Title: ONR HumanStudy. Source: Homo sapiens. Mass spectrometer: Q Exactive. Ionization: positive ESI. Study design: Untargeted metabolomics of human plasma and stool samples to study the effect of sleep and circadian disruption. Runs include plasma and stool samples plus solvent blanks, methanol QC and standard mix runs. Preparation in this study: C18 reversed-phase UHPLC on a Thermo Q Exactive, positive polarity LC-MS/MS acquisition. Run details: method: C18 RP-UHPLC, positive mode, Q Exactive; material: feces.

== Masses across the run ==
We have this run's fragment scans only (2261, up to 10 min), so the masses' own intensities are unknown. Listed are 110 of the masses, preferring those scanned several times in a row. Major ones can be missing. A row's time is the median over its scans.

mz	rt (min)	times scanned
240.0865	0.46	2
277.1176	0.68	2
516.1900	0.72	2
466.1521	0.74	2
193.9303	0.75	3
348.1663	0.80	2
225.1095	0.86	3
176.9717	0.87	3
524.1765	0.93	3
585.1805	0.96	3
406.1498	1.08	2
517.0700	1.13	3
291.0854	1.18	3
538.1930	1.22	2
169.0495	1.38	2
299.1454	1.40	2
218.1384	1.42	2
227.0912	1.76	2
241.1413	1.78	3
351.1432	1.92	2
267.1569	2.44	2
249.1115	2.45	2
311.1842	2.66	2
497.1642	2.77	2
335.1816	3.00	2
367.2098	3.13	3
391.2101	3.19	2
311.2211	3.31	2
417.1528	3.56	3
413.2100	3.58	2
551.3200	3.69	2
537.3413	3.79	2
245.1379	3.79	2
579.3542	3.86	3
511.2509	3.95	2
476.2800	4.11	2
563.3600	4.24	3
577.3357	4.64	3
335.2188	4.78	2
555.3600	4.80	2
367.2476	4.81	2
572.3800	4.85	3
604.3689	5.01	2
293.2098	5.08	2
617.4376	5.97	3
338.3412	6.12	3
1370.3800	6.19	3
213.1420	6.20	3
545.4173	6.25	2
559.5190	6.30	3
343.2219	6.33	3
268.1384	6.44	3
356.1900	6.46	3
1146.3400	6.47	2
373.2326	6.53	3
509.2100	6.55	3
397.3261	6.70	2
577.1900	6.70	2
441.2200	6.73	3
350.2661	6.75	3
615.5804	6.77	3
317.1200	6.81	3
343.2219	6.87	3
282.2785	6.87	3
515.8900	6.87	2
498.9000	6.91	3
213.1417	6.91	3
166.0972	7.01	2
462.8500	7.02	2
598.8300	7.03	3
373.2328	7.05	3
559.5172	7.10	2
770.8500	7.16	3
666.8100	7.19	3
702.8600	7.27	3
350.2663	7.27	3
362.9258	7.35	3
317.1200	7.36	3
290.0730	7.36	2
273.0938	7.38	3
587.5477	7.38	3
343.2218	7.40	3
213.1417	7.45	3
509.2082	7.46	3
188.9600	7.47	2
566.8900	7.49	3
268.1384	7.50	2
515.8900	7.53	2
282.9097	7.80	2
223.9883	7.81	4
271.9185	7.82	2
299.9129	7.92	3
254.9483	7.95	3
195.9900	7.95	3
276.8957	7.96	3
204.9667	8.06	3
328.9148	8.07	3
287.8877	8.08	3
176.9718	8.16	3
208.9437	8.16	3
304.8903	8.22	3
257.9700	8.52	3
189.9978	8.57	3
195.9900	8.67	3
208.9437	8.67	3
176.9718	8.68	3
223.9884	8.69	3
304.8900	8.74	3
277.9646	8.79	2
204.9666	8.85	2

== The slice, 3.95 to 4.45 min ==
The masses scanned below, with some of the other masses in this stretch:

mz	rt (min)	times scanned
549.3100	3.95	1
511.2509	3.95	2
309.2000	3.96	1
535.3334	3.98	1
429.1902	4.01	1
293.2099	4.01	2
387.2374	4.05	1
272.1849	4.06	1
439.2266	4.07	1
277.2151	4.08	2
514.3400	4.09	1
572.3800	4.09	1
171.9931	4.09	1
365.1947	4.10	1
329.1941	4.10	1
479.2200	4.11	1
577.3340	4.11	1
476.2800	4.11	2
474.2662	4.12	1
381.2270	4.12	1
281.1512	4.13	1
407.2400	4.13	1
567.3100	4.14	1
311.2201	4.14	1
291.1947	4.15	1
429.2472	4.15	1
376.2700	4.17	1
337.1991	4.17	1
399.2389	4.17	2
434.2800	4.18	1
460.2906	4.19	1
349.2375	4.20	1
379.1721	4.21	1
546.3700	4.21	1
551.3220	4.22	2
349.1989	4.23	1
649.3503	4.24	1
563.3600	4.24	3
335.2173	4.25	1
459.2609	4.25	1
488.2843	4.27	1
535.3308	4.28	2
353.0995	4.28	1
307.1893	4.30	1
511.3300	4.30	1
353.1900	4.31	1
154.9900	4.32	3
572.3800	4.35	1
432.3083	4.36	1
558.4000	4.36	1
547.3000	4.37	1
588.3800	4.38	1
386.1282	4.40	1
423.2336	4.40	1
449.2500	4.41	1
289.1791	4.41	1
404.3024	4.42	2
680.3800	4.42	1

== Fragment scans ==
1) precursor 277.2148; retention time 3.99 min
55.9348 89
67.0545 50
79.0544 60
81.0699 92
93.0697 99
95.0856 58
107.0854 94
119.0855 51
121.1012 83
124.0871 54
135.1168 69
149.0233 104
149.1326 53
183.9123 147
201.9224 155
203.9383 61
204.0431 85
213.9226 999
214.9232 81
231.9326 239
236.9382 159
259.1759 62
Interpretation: Tentative composition C18H29O2+. Much of the strong signal is not assigned to this ion.

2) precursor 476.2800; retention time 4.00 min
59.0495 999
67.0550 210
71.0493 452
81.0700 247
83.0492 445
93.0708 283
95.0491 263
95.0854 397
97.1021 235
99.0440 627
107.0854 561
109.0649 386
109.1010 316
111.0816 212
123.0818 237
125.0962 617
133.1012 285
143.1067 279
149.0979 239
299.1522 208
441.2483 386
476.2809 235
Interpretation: C23H42NO9+; most likely C23H38O9 as [M+NH4]+. No structure assigned.
Peak assignments:
- 476.2809 C23H42NO9+ precursor
- 441.2483 C23H37O8+
- 143.1067 C8H15O2+
- 133.1012 C10H13+
- 123.0818 C8H11O+
- 111.0816 C7H11O+
- 109.1010 C8H13+
- 109.0649 C7H9O+
- 107.0854 C8H11+
- 99.0440 C5H7O2+
- 97.1021 C7H13+
- 95.0854 C7H11+
- 95.0491 C6H7O+
- 93.0708 C7H9+
- 83.0492 C5H7O+
- 81.0700 C6H9+
- 71.0493 C4H7O+
- 67.0550 C5H7+
- 59.0495 C3H7O+

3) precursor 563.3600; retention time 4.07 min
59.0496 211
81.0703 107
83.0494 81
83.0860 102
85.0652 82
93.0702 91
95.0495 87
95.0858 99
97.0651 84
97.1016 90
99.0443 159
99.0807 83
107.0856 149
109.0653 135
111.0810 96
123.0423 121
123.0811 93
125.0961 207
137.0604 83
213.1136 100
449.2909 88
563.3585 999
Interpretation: Low-mass fragments fit 107.0856 C8H11+, 97.1016 C7H13+, 95.0858 C7H11+, 93.0702 C7H9+, 83.0860 C6H11+, 81.0703 C6H9+, 59.0496 C3H7O+. Ranked ion formulas (unconfirmed): C32H51O8+ 0.19.

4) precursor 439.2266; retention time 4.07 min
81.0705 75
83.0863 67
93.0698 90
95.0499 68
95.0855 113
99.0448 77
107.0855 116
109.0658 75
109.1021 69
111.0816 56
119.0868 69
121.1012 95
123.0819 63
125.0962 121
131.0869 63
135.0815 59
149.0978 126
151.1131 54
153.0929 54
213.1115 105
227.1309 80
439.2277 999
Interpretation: Low-mass fragments fit 151.1131 C10H15O+, 135.0815 C9H11O+, 121.1012 C9H13+, 111.0816 C7H11O+, 109.1021 C8H13+, 109.0658 C7H9O+, 107.0855 C8H11+, 99.0448 C5H7O2+, 95.0855 C7H11+, 93.0698 C7H9+, 83.0863 C6H11+, 81.0705 C6H9+.

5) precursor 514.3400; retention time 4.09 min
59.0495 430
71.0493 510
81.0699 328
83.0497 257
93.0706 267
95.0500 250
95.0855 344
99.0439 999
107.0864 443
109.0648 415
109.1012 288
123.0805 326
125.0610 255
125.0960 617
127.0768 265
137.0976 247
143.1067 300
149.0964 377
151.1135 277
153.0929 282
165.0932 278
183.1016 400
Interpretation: C27H48NO8+; most likely C27H44O8 as [M+NH4]+. No structure assigned.
Peak assignments:
- 183.1016 C10H15O3+
- 149.0964 C10H13O+
- 143.1067 C8H15O2+
- 125.0610 C7H9O2+
- 123.0805 C8H11O+
- 109.1012 C8H13+
- 109.0648 C7H9O+
- 107.0864 C8H11+
- 99.0439 C5H7O2+
- 95.0855 C7H11+
- 95.0500 C6H7O+
- 93.0706 C7H9+
- 83.0497 C5H7O+
- 81.0699 C6H9+
- 71.0493 C4H7O+
- 59.0495 C3H7O+

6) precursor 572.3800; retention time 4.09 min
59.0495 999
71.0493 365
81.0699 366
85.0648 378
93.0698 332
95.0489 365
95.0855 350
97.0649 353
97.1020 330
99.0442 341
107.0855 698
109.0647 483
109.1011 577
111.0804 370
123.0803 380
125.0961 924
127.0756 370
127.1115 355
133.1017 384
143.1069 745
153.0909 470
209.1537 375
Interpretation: Low-mass fragments fit 133.1017 C10H13+, 109.1011 C8H13+, 107.0855 C8H11+, 97.1020 C7H13+, 95.0855 C7H11+, 93.0698 C7H9+, 81.0699 C6H9+, 59.0495 C3H7O+. Ranked ion formulas (unconfirmed): C30H54NO9+ 0.22.

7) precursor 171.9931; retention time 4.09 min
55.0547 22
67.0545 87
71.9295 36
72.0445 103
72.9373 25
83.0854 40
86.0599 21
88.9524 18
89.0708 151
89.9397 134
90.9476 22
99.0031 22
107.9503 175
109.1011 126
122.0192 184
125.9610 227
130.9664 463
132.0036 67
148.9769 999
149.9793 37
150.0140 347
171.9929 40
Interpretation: Likely inorganic or metal-containing ion.

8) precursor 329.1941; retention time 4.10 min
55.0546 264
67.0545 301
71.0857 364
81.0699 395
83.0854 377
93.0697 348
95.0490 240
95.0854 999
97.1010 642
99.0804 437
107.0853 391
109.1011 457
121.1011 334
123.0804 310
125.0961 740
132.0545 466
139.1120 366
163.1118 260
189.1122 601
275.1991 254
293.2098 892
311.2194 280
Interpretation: Tentative composition C17H29O6+. This ion alone may not settle the call.
Peak assignments:
- 189.1122 C9H17O4+
- 163.1118 C11H15O+
- 139.1120 C9H15O+
- 123.0804 C8H11O+
- 121.1011 C9H13+
- 109.1011 C8H13+
- 107.0853 C8H11+
- 99.0804 C6H11O+
- 97.1010 C7H13+
- 95.0854 C7H11+
- 95.0490 C6H7O+
- 93.0697 C7H9+
- 83.0854 C6H11+
- 81.0699 C6H9+
- 71.0857 C5H11+
- 67.0545 C5H7+
- 55.0546 C4H7+

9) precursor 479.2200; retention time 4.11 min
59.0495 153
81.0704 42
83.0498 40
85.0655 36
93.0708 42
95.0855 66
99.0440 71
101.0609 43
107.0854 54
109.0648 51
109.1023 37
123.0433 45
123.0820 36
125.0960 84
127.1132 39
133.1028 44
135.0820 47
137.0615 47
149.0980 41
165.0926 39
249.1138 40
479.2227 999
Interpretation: Low-mass fragments fit 109.1023 C8H13+, 107.0854 C8H11+, 101.0609 C5H9O2+, 95.0855 C7H11+, 93.0708 C7H9+, 81.0704 C6H9+, 59.0495 C3H7O+.

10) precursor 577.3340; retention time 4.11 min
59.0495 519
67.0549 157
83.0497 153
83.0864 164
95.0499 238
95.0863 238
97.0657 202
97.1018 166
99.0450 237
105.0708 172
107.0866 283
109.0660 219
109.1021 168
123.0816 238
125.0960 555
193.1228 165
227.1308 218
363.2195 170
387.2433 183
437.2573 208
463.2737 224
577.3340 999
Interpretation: Low-mass fragments fit 123.0816 C8H11O+, 109.1021 C8H13+, 109.0660 C7H9O+, 107.0866 C8H11+, 105.0708 C8H9+, 99.0450 C5H7O2+, 97.1018 C7H13+, 97.0657 C6H9O+, 95.0863 C7H11+, 95.0499 C6H7O+, 83.0864 C6H11+, 67.0549 C5H7+, 59.0495 C3H7O+.

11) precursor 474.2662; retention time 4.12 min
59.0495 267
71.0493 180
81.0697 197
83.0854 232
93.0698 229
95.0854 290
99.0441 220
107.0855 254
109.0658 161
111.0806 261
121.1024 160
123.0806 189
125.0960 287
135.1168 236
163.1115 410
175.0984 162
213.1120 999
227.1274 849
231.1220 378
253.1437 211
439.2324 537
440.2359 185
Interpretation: Precursor loses H2O + NH3 to 439.2324. Low-mass fragments fit 135.1168 C10H15+, 121.1024 C9H13+, 109.0658 C7H9O+, 107.0855 C8H11+, 95.0854 C7H11+, 93.0698 C7H9+, 83.0854 C6H11+, 81.0697 C6H9+, 59.0495 C3H7O+. Ranked ion formulas (unconfirmed): C27H40NO4S+ 0.37.

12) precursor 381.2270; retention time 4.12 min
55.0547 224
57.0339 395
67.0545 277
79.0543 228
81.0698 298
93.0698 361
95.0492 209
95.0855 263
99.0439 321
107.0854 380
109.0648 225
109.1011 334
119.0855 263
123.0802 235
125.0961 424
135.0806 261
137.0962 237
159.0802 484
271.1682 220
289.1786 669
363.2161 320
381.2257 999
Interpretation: Tentatively the lipid MG 18:5;O2 (C21H32O6, [M+H]+).
Peak assignments:
- 381.2257 C21H33O6+ precursor
- 363.2161 C21H31O5+
- 289.1786 C18H25O3+
- 271.1682 C18H23O2+
- 159.0802 C11H11O+
- 137.0962 C9H13O+
- 135.0806 C9H11O+
- 123.0802 C8H11O+
- 119.0855 C9H11+
- 109.1011 C8H13+
- 109.0648 C7H9O+
- 107.0854 C8H11+
- 99.0439 C5H7O2+
- 95.0855 C7H11+
- 95.0492 C6H7O+
- 93.0698 C7H9+
- 81.0698 C6H9+
- 79.0543 C6H7+
- 67.0545 C5H7+
- 57.0339 C3H5O+
- 55.0547 C4H7+

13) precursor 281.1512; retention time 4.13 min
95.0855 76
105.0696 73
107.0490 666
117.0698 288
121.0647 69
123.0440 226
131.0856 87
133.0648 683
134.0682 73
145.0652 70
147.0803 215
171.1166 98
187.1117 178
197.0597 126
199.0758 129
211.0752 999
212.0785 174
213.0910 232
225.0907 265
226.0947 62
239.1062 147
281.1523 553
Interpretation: C19H21O2+; most likely C19H20O2 as [M+H]+. No structure assigned.
Chance of each structure for C19H20O2 [M+H]+:
- Oc1ccc2cc1Oc1ccc(cc1)CCCC=CCC2 0.46
- none of these 0.54
Peak assignments:
- 281.1523 C19H21O2+ precursor
- 239.1062 C16H15O2+
- 225.0907 C15H13O2+
- 213.0910 C14H13O2+
- 211.0752 C14H11O2+
- 199.0758 C13H11O2+
- 197.0597 C13H9O2+
- 187.1117 C13H15O+
- 171.1166 C13H15+
- 147.0803 C10H11O+
- 145.0652 C10H9O+
- 133.0648 C9H9O+
- 131.0856 C10H11+
- 123.0440 C7H7O2+
- 121.0647 C8H9O+
- 117.0698 C9H9+
- 107.0490 C7H7O+
- 105.0696 C8H9+
- 95.0855 C7H11+

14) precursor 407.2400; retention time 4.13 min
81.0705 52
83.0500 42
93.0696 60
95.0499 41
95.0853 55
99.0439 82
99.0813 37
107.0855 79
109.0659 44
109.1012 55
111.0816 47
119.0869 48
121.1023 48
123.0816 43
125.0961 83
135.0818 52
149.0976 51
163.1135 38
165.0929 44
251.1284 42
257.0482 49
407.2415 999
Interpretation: Low-mass fragments fit 123.0816 C8H11O+, 121.1023 C9H13+, 111.0816 C7H11O+, 109.1012 C8H13+, 109.0659 C7H9O+, 107.0855 C8H11+, 99.0813 C6H11O+, 95.0853 C7H11+, 93.0696 C7H9+, 83.0500 C5H7O+, 81.0705 C6H9+. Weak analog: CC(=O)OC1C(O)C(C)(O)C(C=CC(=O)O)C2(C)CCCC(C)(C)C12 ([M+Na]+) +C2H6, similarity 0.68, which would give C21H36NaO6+.

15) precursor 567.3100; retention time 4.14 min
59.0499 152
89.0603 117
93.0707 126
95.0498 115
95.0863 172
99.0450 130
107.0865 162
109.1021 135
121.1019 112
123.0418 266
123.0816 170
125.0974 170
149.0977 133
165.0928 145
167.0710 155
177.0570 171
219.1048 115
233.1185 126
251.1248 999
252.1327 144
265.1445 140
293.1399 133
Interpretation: Low-mass fragments fit 123.0816 C8H11O+, 121.1019 C9H13+, 109.1021 C8H13+, 107.0865 C8H11+, 99.0450 C5H7O2+, 95.0863 C7H11+, 93.0707 C7H9+, 89.0603 C4H9O2+, 59.0499 C3H7O+.

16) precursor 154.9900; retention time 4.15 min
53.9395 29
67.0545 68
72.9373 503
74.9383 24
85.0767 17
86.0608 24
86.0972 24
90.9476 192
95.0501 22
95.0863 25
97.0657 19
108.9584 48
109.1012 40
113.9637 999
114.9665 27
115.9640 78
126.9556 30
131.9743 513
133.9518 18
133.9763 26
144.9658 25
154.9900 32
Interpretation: Likely inorganic or metal-containing ion.

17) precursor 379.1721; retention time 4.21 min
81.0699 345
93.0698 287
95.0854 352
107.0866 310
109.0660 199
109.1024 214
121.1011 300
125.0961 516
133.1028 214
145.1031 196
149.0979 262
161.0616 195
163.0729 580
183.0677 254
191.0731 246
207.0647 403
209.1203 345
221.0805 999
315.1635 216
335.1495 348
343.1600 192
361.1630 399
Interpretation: Precursor loses H2O to 361.1630. Low-mass fragments fit 121.1011 C9H13+, 109.1024 C8H13+, 109.0660 C7H9O+, 107.0866 C8H11+, 95.0854 C7H11+, 93.0698 C7H9+, 81.0699 C6H9+.

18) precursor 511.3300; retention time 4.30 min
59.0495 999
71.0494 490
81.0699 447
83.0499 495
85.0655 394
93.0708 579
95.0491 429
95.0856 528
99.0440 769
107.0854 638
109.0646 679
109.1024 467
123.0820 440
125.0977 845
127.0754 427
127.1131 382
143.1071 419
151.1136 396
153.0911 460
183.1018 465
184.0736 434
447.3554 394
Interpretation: Low-mass fragments fit 127.1131 C8H15O+, 109.1024 C8H13+, 107.0854 C8H11+, 95.0856 C7H11+, 93.0708 C7H9+, 81.0699 C6H9+, 59.0495 C3H7O+.

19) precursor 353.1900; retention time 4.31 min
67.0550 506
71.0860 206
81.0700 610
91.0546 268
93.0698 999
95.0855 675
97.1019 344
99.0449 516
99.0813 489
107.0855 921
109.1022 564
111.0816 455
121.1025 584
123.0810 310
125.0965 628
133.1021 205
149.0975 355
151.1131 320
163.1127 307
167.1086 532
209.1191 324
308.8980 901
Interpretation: Low-mass fragments fit 163.1127 C11H15O+, 151.1131 C10H15O+, 133.1021 C10H13+, 121.1025 C9H13+, 111.0816 C7H11O+, 109.1022 C8H13+, 107.0855 C8H11+, 99.0813 C6H11O+, 99.0449 C5H7O2+, 97.1019 C7H13+, 95.0855 C7H11+, 93.0698 C7H9+, 91.0546 C7H7+, 81.0700 C6H9+, 71.0860 C5H11+, 67.0550 C5H7+. Commonly read as 91.0546 (benzyl or tropylium), though other structures fit.

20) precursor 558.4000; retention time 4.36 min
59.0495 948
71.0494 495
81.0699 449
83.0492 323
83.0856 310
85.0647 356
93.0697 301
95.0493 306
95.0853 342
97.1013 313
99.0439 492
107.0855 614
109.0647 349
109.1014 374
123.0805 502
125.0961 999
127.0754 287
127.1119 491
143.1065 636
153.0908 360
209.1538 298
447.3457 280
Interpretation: Low-mass fragments fit 109.1014 C8H13+, 107.0855 C8H11+, 97.1013 C7H13+, 95.0853 C7H11+, 93.0697 C7H9+, 83.0856 C6H11+, 81.0699 C6H9+, 59.0495 C3H7O+. Ranked ion formulas (unconfirmed): C30H56NO8+ 0.35.

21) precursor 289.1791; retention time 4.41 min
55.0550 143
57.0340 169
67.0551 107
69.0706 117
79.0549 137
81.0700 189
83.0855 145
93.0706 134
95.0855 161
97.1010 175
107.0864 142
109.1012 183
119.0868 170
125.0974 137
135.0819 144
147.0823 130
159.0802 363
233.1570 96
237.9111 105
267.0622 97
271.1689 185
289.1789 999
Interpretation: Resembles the [M+H-H2O]+ spectrum of FA 18:3;O2 (m/z 293.2111); the precursor differs by -H4. That gives C18H25O3+. The link is tentative.
Peak assignments:
- 289.1789 C18H25O3+ precursor
- 271.1689 C18H23O2+
- 159.0802 C11H11O+
- 119.0868 C9H11+
- 109.1012 C8H13+
- 107.0864 C8H11+
- 97.1010 C7H13+
- 95.0855 C7H11+
- 93.0706 C7H9+
- 83.0855 C6H11+
- 81.0700 C6H9+
- 79.0549 C6H7+
- 69.0706 C5H9+
- 67.0551 C5H7+
- 57.0340 C3H5O+
- 55.0550 C4H7+

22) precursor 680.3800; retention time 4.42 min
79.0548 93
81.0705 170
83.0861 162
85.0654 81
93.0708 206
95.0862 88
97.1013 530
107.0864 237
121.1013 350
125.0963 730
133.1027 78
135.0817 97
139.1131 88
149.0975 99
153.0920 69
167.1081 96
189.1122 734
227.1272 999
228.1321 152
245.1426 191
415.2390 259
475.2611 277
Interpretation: Composition C32H58NO14+; not identified further.
Peak assignments:
- 227.1272 C12H19O4+
- 189.1122 C9H17O4+
- 153.0920 C9H13O2+
- 139.1131 C9H15O+
- 135.0817 C9H11O+
- 121.1013 C9H13+
- 107.0864 C8H11+
- 97.1013 C7H13+
- 95.0862 C7H11+
- 93.0708 C7H9+
- 85.0654 C5H9O+
- 83.0861 C6H11+
- 81.0705 C6H9+
- 79.0548 C6H7+

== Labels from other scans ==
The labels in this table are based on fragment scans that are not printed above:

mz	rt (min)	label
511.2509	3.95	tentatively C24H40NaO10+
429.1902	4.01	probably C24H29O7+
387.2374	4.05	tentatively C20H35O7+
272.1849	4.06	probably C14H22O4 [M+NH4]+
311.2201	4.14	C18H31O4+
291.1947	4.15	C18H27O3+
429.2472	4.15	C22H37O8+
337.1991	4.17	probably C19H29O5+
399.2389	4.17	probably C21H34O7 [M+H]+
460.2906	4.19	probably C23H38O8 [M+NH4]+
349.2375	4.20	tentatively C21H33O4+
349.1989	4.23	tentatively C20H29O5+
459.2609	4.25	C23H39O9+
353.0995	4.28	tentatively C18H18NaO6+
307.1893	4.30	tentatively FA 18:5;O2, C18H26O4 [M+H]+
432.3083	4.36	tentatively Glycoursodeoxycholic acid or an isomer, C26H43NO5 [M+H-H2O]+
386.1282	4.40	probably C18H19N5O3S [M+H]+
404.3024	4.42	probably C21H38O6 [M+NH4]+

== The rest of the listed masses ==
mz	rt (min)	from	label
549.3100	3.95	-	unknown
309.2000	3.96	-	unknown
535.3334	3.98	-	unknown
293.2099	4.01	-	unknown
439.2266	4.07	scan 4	unknown
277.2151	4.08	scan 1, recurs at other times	tentatively C18H29O2+ (the spectrum may be mixed) (perhaps background, or a peak's tail)
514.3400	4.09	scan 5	probably C27H44O8 [M+NH4]+
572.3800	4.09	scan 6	unknown
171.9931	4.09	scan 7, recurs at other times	probably an inorganic or metal-containing ion (perhaps background, or a peak's tail)
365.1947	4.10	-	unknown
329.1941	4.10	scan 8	tentatively C17H29O6+
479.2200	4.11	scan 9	unknown
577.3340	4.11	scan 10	unknown
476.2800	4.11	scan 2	probably C23H38O9 [M+NH4]+
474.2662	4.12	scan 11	unknown
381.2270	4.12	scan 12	tentatively MG 18:5;O2, C21H32O6 [M+H]+
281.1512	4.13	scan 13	probably C19H20O2 [M+H]+
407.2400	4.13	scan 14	unknown
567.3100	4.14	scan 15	unknown
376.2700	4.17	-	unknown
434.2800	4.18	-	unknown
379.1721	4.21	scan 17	unknown
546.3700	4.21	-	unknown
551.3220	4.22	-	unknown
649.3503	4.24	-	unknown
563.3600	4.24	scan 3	unknown
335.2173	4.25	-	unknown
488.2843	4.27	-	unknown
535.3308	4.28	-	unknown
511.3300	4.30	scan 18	unknown
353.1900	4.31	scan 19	unknown
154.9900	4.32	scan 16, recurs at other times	probably an inorganic or metal-containing ion (perhaps background, or a peak's tail)
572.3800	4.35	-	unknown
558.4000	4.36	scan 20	unknown
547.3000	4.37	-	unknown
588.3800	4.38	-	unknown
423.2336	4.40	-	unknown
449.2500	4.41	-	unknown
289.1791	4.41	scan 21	C18H25O3+
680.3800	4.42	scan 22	C32H58NO14+